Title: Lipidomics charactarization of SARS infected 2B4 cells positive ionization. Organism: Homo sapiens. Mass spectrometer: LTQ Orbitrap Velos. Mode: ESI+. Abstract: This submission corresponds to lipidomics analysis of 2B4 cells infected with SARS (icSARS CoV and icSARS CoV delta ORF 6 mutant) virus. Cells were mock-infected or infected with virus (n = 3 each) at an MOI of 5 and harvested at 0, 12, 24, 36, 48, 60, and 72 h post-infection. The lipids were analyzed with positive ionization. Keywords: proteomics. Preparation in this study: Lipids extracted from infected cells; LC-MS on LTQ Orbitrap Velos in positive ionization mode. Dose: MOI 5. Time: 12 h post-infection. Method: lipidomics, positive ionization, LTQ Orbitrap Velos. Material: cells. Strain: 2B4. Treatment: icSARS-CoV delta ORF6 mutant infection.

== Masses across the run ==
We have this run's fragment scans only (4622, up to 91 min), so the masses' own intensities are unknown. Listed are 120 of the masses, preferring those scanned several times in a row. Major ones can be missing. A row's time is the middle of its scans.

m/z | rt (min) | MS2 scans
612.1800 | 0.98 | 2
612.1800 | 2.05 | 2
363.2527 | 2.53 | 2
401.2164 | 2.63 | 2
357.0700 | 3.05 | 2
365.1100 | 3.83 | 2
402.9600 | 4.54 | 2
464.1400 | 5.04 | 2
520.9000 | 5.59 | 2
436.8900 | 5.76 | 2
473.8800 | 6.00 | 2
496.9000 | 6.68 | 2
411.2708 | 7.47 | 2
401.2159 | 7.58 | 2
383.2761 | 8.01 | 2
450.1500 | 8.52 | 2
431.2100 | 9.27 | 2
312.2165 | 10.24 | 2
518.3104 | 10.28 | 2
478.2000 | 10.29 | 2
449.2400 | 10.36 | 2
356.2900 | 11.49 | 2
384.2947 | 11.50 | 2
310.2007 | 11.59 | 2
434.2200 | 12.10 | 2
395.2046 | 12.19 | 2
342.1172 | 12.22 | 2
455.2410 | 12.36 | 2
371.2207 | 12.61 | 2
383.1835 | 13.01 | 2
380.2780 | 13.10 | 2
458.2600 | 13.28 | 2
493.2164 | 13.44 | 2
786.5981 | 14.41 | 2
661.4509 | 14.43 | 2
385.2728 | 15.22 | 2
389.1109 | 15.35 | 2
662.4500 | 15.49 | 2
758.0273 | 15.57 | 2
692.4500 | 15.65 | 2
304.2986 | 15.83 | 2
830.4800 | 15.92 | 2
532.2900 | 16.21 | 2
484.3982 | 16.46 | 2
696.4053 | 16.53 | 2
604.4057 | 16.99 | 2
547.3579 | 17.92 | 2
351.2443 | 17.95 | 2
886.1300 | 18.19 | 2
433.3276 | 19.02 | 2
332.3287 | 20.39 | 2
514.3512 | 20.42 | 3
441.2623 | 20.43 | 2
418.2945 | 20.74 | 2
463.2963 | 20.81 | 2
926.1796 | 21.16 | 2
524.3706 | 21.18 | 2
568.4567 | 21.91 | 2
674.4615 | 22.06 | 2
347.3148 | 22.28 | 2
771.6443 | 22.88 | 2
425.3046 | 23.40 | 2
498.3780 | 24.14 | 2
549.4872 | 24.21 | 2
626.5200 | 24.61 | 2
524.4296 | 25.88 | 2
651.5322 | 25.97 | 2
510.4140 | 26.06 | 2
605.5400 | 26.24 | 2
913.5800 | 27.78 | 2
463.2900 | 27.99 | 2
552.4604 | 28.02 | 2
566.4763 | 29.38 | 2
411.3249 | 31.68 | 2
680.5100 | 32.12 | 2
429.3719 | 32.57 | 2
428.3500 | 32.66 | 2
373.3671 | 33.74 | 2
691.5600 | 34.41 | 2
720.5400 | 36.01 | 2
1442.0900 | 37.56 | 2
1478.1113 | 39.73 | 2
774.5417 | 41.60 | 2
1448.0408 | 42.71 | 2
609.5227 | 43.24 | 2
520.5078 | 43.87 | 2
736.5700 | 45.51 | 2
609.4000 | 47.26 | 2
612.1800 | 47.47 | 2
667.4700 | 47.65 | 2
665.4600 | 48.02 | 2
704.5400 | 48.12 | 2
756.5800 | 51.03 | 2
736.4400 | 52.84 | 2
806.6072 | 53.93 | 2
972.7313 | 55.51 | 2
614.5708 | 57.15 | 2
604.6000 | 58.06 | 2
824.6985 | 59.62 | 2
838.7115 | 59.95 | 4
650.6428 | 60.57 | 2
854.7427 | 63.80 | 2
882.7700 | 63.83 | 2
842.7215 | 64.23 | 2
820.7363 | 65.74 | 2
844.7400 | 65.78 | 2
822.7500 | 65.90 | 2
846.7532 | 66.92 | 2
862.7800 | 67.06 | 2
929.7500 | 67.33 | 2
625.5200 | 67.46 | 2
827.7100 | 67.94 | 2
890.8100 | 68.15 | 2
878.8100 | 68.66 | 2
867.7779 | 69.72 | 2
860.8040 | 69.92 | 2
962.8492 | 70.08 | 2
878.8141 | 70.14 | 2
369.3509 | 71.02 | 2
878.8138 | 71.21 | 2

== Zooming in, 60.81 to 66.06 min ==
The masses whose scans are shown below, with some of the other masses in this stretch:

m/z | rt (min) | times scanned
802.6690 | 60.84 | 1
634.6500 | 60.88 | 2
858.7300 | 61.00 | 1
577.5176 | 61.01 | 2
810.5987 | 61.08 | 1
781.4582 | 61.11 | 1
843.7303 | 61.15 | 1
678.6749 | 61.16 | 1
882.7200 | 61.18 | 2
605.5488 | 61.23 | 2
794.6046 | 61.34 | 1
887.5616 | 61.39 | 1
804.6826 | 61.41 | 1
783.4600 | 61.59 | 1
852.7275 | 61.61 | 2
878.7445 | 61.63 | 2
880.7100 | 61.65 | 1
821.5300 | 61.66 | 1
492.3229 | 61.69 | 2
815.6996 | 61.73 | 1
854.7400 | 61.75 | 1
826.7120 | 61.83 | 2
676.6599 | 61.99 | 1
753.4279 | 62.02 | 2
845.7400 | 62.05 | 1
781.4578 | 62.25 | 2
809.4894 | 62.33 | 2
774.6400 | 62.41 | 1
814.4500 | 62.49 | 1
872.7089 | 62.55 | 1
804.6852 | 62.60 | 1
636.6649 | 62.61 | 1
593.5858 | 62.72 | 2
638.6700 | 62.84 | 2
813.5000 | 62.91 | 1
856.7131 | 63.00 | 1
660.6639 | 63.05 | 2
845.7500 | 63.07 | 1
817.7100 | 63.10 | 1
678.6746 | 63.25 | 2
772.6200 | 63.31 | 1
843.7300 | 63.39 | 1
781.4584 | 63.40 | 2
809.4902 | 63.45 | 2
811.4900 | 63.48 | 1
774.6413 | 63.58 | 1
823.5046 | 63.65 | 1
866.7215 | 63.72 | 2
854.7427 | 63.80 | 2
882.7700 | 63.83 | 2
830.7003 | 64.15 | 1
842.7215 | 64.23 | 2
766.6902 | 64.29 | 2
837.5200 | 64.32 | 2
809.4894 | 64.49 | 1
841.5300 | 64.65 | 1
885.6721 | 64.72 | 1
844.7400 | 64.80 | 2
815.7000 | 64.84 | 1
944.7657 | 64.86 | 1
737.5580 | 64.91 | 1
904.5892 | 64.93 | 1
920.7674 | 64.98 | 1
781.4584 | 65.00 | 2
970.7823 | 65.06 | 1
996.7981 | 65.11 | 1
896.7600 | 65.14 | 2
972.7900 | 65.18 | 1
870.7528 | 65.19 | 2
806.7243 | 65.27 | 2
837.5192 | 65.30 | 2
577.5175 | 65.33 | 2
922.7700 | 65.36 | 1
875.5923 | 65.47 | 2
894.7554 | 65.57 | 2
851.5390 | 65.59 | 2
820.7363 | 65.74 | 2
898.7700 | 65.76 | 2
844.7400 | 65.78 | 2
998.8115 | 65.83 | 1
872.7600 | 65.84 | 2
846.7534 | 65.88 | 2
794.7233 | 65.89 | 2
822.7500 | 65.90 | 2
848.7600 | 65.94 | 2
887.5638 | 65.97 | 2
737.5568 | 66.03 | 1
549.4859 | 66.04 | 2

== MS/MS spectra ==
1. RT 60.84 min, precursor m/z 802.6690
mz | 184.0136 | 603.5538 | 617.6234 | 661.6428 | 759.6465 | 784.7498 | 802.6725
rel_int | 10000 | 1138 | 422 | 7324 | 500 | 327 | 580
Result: Best ion formula, uncertain: C46H93NO7P+.

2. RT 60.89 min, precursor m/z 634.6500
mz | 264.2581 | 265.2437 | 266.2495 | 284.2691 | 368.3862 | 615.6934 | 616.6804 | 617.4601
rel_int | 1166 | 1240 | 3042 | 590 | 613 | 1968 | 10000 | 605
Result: Likely inorganic or metal-containing ion.

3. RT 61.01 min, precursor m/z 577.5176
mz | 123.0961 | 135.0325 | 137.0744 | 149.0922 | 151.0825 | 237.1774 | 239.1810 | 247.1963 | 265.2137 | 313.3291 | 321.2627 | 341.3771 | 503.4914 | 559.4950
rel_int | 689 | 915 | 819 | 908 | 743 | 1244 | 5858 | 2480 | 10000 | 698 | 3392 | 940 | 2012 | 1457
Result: Ion formula C37H69O4+; adduct and structure open. A better scan would help confirm this.

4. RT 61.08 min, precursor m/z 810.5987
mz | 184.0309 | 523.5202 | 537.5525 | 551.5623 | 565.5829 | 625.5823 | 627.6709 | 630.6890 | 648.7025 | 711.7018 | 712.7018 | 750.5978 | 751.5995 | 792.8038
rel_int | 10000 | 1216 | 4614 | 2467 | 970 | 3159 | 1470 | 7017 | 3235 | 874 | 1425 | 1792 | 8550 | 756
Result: Probably PC 38:4, C46H84NO8P, as [M+H]+.

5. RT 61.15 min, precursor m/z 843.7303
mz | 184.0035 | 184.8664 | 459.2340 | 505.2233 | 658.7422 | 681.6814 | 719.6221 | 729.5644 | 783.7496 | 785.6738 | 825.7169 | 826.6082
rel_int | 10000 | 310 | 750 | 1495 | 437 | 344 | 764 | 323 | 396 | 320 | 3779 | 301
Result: Best ion formula, uncertain: C49H100N2O6P+. A better scan would help confirm this.

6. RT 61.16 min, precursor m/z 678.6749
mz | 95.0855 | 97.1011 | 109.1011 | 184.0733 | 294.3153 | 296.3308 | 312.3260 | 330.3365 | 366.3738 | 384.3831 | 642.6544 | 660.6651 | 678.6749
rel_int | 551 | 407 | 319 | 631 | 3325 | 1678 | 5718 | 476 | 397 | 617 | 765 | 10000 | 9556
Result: A weak lead: Cer 44:1;O2, C44H87NO3, [M+H]+.

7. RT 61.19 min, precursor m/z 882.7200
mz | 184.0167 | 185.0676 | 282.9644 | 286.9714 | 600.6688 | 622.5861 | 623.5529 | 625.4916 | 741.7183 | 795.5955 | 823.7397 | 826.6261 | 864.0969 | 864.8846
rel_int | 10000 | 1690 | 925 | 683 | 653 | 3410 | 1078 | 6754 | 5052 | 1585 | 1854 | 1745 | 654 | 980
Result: Best ion formula, uncertain: C52H99NO7P+. What was isolated is the M+2 isotope of that ion.

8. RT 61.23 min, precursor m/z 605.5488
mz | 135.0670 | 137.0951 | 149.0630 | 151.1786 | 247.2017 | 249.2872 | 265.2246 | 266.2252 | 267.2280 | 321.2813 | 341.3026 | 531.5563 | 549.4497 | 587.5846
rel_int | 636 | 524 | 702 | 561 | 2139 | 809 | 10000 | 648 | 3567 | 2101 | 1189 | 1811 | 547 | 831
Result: Best ion formula, uncertain: C39H73O4+. A better scan would help confirm this.

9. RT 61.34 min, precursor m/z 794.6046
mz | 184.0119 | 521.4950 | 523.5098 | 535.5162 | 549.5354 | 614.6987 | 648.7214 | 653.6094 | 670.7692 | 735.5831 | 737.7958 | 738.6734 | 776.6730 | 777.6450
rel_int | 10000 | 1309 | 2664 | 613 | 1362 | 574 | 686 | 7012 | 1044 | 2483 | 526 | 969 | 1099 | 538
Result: Best ion formula, uncertain: C46H85NO7P+. A better scan would help confirm this.

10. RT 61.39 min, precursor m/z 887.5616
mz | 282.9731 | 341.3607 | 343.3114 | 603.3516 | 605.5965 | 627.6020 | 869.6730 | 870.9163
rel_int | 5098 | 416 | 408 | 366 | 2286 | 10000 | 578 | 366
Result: Best ion formula, uncertain: C47H84O13P+. A better scan would help confirm this.

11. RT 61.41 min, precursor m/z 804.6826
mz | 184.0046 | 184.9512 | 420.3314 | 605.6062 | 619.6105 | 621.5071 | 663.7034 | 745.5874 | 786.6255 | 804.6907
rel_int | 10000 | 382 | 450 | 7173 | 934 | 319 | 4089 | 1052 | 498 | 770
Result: Best ion formula, uncertain: C46H95NO7P+. A better scan would help confirm this.

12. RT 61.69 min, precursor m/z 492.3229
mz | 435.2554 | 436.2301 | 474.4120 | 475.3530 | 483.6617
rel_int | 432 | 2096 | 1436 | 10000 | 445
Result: Best ion formula, uncertain: C28H47NO4P+. Another ion of the same compound would help confirm this. Much of the strong signal is not assigned to this ion.

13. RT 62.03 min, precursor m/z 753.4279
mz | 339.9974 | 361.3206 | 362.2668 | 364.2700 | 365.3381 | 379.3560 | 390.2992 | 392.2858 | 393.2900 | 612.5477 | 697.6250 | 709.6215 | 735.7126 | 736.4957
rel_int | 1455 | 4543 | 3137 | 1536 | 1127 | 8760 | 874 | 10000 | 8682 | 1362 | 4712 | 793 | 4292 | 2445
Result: Candidate ion formulas, none certain: C40H62N2NaO10+, score 0.11.

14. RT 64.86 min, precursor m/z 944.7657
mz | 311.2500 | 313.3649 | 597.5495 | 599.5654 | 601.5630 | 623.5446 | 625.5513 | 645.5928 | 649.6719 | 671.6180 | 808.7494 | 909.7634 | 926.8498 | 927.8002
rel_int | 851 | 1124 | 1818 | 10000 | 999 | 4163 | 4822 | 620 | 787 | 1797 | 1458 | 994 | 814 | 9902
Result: Best ion formula, uncertain: C61H102NO6+.

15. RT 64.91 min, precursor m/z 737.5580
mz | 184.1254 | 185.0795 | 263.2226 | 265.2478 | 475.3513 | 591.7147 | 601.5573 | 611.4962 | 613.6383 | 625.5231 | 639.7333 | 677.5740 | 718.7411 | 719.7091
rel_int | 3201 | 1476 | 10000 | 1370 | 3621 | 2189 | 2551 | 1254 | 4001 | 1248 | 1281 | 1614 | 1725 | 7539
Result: Best ion formula, uncertain: C42H78N2O6P+. A better scan would help confirm this.

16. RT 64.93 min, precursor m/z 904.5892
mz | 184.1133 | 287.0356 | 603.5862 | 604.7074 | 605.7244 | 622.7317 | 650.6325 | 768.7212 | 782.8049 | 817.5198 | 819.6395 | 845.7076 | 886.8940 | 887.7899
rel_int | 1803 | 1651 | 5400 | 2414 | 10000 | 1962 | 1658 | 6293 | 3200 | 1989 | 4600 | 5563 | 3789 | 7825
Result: Best ion formula, uncertain: C47H87NO13P+. Much of the strong signal is not assigned to this ion.

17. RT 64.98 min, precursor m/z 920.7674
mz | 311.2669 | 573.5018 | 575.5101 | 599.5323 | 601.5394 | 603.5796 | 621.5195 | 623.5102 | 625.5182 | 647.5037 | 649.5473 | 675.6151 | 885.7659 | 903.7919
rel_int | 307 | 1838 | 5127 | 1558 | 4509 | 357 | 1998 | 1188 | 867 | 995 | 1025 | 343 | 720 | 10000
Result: Best ion formula, uncertain: C59H102NO6+.

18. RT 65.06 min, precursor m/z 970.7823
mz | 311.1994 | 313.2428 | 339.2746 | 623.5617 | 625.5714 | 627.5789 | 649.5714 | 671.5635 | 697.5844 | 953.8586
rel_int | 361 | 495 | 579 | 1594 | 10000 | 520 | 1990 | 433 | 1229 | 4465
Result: Best ion formula, uncertain: C63H104NO6+.

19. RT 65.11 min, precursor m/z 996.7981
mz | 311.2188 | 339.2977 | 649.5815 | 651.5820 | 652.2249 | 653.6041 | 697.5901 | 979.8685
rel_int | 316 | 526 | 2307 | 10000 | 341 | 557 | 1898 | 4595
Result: Best ion formula, uncertain: C65H106NO6+. A better scan would help confirm this.

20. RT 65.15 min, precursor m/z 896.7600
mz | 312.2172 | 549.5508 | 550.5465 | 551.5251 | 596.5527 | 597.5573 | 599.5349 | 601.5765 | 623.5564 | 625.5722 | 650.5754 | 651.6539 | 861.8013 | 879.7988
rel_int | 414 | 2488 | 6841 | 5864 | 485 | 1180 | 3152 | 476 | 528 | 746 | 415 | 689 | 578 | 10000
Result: Best ion formula, uncertain: C57H100NO6+. What was isolated is the M+2 isotope of that ion.

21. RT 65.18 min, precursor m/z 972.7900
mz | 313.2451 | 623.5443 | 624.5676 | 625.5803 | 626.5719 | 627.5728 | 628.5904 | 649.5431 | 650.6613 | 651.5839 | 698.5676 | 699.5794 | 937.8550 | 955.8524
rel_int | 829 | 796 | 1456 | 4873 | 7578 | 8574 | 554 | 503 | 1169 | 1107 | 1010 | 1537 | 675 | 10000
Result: Ion formula C63H104NO6+; adduct and structure open. Class: Glycerolipids. What was isolated is the M+2 isotope of that ion.

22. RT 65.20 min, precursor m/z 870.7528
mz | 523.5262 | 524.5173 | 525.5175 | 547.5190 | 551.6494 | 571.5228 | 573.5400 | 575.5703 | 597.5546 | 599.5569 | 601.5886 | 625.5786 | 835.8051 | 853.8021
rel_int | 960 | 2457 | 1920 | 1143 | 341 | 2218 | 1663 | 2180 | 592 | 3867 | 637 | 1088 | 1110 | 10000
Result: Best ion formula, uncertain: C55H100NO6+. Much of the strong signal is not assigned to this ion.

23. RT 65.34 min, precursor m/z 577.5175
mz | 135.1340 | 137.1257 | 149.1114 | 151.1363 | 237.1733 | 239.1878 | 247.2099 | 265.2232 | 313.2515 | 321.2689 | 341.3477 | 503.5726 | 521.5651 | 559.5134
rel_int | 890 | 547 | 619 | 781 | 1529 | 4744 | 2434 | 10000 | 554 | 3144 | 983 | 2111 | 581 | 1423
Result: Best ion formula, uncertain: C37H69O4+. A better scan would help confirm this. Much of the strong signal is not assigned to this ion.

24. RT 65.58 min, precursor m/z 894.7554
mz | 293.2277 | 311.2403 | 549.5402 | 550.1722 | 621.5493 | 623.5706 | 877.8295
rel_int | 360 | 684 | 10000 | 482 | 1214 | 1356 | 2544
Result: Best ion formula, uncertain: C57H100NO6+.

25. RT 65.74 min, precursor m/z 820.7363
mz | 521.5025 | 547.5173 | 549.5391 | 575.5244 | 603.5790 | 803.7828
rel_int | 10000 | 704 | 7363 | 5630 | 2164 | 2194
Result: Ion formula C51H98NO6+; adduct and structure open. A better scan would help confirm this.

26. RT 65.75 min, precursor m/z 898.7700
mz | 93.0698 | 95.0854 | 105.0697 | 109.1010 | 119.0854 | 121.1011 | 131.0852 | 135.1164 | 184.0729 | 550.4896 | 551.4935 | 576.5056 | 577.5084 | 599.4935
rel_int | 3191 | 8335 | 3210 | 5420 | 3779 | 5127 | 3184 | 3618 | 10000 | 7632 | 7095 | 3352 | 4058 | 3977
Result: Small ions: 135.1164 C10H15+, 121.1011 C9H13+, 119.0854 C9H11+, 109.1010 C8H13+, 95.0854 C7H11+.

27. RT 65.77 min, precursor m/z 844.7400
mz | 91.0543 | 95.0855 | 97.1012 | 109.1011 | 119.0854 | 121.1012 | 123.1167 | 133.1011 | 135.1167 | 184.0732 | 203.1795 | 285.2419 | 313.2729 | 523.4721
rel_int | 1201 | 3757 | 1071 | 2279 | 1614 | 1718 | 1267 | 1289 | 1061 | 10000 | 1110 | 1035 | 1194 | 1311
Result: Small ions: 133.1011 C10H13+, 121.1012 C9H13+, 119.0854 C9H11+, 109.1011 C8H13+, 95.0855 C7H11+.

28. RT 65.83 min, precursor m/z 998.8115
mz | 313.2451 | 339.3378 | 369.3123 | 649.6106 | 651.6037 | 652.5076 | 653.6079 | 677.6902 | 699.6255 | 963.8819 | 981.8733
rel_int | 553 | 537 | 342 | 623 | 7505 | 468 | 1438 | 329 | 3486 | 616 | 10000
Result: Best ion formula, uncertain: C65H108NO6+. A better scan would help confirm this.

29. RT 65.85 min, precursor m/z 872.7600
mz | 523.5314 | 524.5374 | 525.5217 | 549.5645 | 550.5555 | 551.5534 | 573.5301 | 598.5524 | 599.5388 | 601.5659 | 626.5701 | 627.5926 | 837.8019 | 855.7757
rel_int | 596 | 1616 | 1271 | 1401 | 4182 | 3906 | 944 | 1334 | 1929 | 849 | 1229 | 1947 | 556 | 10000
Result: Best ion formula, uncertain: C55H100NO6+. What was isolated is the M+2 isotope of that ion.

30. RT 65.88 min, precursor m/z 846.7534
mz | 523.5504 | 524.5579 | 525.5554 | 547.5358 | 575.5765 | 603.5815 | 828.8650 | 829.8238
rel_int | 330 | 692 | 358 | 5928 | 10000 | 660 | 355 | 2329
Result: Best ion formula, uncertain: C53H100NO6+.

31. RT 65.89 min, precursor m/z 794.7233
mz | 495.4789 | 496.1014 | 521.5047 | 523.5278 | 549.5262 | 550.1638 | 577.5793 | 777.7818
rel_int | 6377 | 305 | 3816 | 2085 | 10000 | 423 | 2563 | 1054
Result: Best ion formula, uncertain: C49H96NO6+. A better scan would help confirm this.

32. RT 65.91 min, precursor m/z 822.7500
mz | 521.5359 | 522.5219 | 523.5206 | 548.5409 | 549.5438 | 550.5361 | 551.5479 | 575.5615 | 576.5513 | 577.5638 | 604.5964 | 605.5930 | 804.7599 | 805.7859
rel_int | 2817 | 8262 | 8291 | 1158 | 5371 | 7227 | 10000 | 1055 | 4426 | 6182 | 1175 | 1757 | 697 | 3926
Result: Best ion formula, uncertain: C51H100NO6+. A better scan would help confirm this.

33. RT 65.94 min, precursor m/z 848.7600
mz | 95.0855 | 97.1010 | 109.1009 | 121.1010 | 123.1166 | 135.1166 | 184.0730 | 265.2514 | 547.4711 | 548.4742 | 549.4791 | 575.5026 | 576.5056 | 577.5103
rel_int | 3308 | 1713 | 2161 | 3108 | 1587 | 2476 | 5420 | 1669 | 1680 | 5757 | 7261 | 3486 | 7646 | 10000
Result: Small ions: 135.1166 C10H15+, 121.1010 C9H13+, 109.1009 C8H13+, 97.1010 C7H13+, 95.0855 C7H11+.

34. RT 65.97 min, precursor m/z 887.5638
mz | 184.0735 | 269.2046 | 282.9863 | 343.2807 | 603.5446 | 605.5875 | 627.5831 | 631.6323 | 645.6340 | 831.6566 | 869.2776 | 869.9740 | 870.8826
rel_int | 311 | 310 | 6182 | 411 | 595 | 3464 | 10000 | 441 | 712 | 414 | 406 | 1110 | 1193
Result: Ion C45H85NaO13P+, likely [M+Na]+ of C45H85O13P; structure open. Class: Glycerophospholipids. A better scan would help confirm this.

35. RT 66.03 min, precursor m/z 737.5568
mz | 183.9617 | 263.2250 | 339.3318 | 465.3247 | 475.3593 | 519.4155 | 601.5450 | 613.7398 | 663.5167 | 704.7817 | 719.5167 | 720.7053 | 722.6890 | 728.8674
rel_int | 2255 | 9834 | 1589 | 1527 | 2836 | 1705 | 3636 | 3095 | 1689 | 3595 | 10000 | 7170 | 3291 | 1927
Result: Best ion formula, uncertain: C42H78N2O6P+. A better scan would help confirm this.

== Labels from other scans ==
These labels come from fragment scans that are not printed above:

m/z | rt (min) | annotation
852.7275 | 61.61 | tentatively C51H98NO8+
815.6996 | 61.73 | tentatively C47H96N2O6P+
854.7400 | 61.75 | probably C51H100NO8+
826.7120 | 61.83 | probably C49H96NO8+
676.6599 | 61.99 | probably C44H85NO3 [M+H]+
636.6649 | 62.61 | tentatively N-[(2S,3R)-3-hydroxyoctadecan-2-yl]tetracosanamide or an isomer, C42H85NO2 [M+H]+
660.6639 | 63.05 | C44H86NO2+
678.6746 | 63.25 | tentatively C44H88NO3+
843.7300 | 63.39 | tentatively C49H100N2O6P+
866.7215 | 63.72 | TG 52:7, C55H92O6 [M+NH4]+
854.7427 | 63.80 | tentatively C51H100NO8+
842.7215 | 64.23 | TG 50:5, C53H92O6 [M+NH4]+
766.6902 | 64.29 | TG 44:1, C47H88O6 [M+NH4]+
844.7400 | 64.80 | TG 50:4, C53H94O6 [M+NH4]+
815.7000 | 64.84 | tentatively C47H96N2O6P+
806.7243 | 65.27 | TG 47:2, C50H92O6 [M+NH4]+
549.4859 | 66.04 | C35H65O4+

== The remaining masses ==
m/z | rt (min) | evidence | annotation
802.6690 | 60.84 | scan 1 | tentatively C46H93NO7P+
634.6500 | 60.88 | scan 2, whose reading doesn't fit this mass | unassigned
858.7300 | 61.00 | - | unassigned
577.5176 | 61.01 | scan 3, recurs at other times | probably C37H69O4+ (perhaps background, or a peak's tail)
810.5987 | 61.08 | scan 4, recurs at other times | likely PC 38:4, C46H84NO8P [M+H]+ (perhaps background, or a peak's tail)
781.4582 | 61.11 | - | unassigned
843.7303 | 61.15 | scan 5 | tentatively C49H100N2O6P+
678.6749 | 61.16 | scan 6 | tentatively Cer 44:1;O2, C44H87NO3 [M+H]+
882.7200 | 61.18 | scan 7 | perhaps an isotope peak of C52H99NO7P+
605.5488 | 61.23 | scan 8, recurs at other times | tentatively C39H73O4+ (perhaps background, or a peak's tail)
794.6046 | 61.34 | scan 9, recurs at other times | tentatively C46H85NO7P+ (perhaps background, or a peak's tail)
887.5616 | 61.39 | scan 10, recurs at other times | tentatively C47H84O13P+ (perhaps background, or a peak's tail)
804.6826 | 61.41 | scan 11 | tentatively C46H95NO7P+
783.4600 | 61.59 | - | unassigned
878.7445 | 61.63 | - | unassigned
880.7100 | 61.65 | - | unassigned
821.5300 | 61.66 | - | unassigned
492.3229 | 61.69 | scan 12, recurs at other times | tentatively C28H47NO4P+ (the spectrum may be mixed) (perhaps background, or a peak's tail)
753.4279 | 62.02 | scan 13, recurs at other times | unassigned (perhaps background, or a peak's tail)
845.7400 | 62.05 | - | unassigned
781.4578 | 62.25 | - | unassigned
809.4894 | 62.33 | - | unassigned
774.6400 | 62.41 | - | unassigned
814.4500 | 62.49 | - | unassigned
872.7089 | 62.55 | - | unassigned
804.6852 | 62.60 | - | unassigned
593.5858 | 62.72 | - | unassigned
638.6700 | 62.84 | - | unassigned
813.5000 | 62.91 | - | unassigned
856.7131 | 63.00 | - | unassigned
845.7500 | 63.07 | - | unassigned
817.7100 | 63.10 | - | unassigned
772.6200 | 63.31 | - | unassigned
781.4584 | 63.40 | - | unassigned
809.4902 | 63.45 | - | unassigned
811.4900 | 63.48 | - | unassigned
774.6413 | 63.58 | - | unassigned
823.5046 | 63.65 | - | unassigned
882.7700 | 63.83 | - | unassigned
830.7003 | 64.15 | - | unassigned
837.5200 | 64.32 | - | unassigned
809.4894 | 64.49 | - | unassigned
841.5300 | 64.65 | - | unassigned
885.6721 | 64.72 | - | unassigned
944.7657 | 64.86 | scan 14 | tentatively C61H102NO6+
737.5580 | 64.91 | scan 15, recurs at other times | tentatively C42H78N2O6P+ (perhaps background, or a peak's tail)
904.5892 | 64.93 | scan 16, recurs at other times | tentatively C47H87NO13P+ (the spectrum may be mixed) (perhaps background, or a peak's tail)
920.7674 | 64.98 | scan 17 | tentatively C59H102NO6+
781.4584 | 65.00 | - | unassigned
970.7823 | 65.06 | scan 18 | tentatively C63H104NO6+
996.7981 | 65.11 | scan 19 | tentatively C65H106NO6+
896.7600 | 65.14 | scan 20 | perhaps an isotope peak of C57H100NO6+
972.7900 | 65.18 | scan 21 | perhaps an isotope peak of C63H104NO6+
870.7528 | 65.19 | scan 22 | tentatively C55H100NO6+ (the spectrum may be mixed)
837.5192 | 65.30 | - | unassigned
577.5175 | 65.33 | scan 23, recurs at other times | tentatively C37H69O4+ (the spectrum may be mixed) (perhaps background, or a peak's tail)
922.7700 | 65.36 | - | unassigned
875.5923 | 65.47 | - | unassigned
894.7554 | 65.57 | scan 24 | tentatively C57H100NO6+
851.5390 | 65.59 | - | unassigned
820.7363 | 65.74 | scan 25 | probably C51H98NO6+
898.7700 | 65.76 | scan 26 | unassigned
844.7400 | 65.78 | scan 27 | unassigned
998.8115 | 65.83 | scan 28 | tentatively C65H108NO6+
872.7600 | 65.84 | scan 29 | perhaps an isotope peak of C55H100NO6+
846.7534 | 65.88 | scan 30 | tentatively C53H100NO6+
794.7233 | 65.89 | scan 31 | tentatively C49H96NO6+
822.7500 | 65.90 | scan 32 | tentatively C51H100NO6+
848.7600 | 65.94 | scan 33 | unassigned
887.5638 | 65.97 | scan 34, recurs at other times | probably C45H85O13P [M+Na]+ (perhaps background, or a peak's tail)
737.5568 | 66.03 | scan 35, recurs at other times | tentatively C42H78N2O6P+ (perhaps background, or a peak's tail)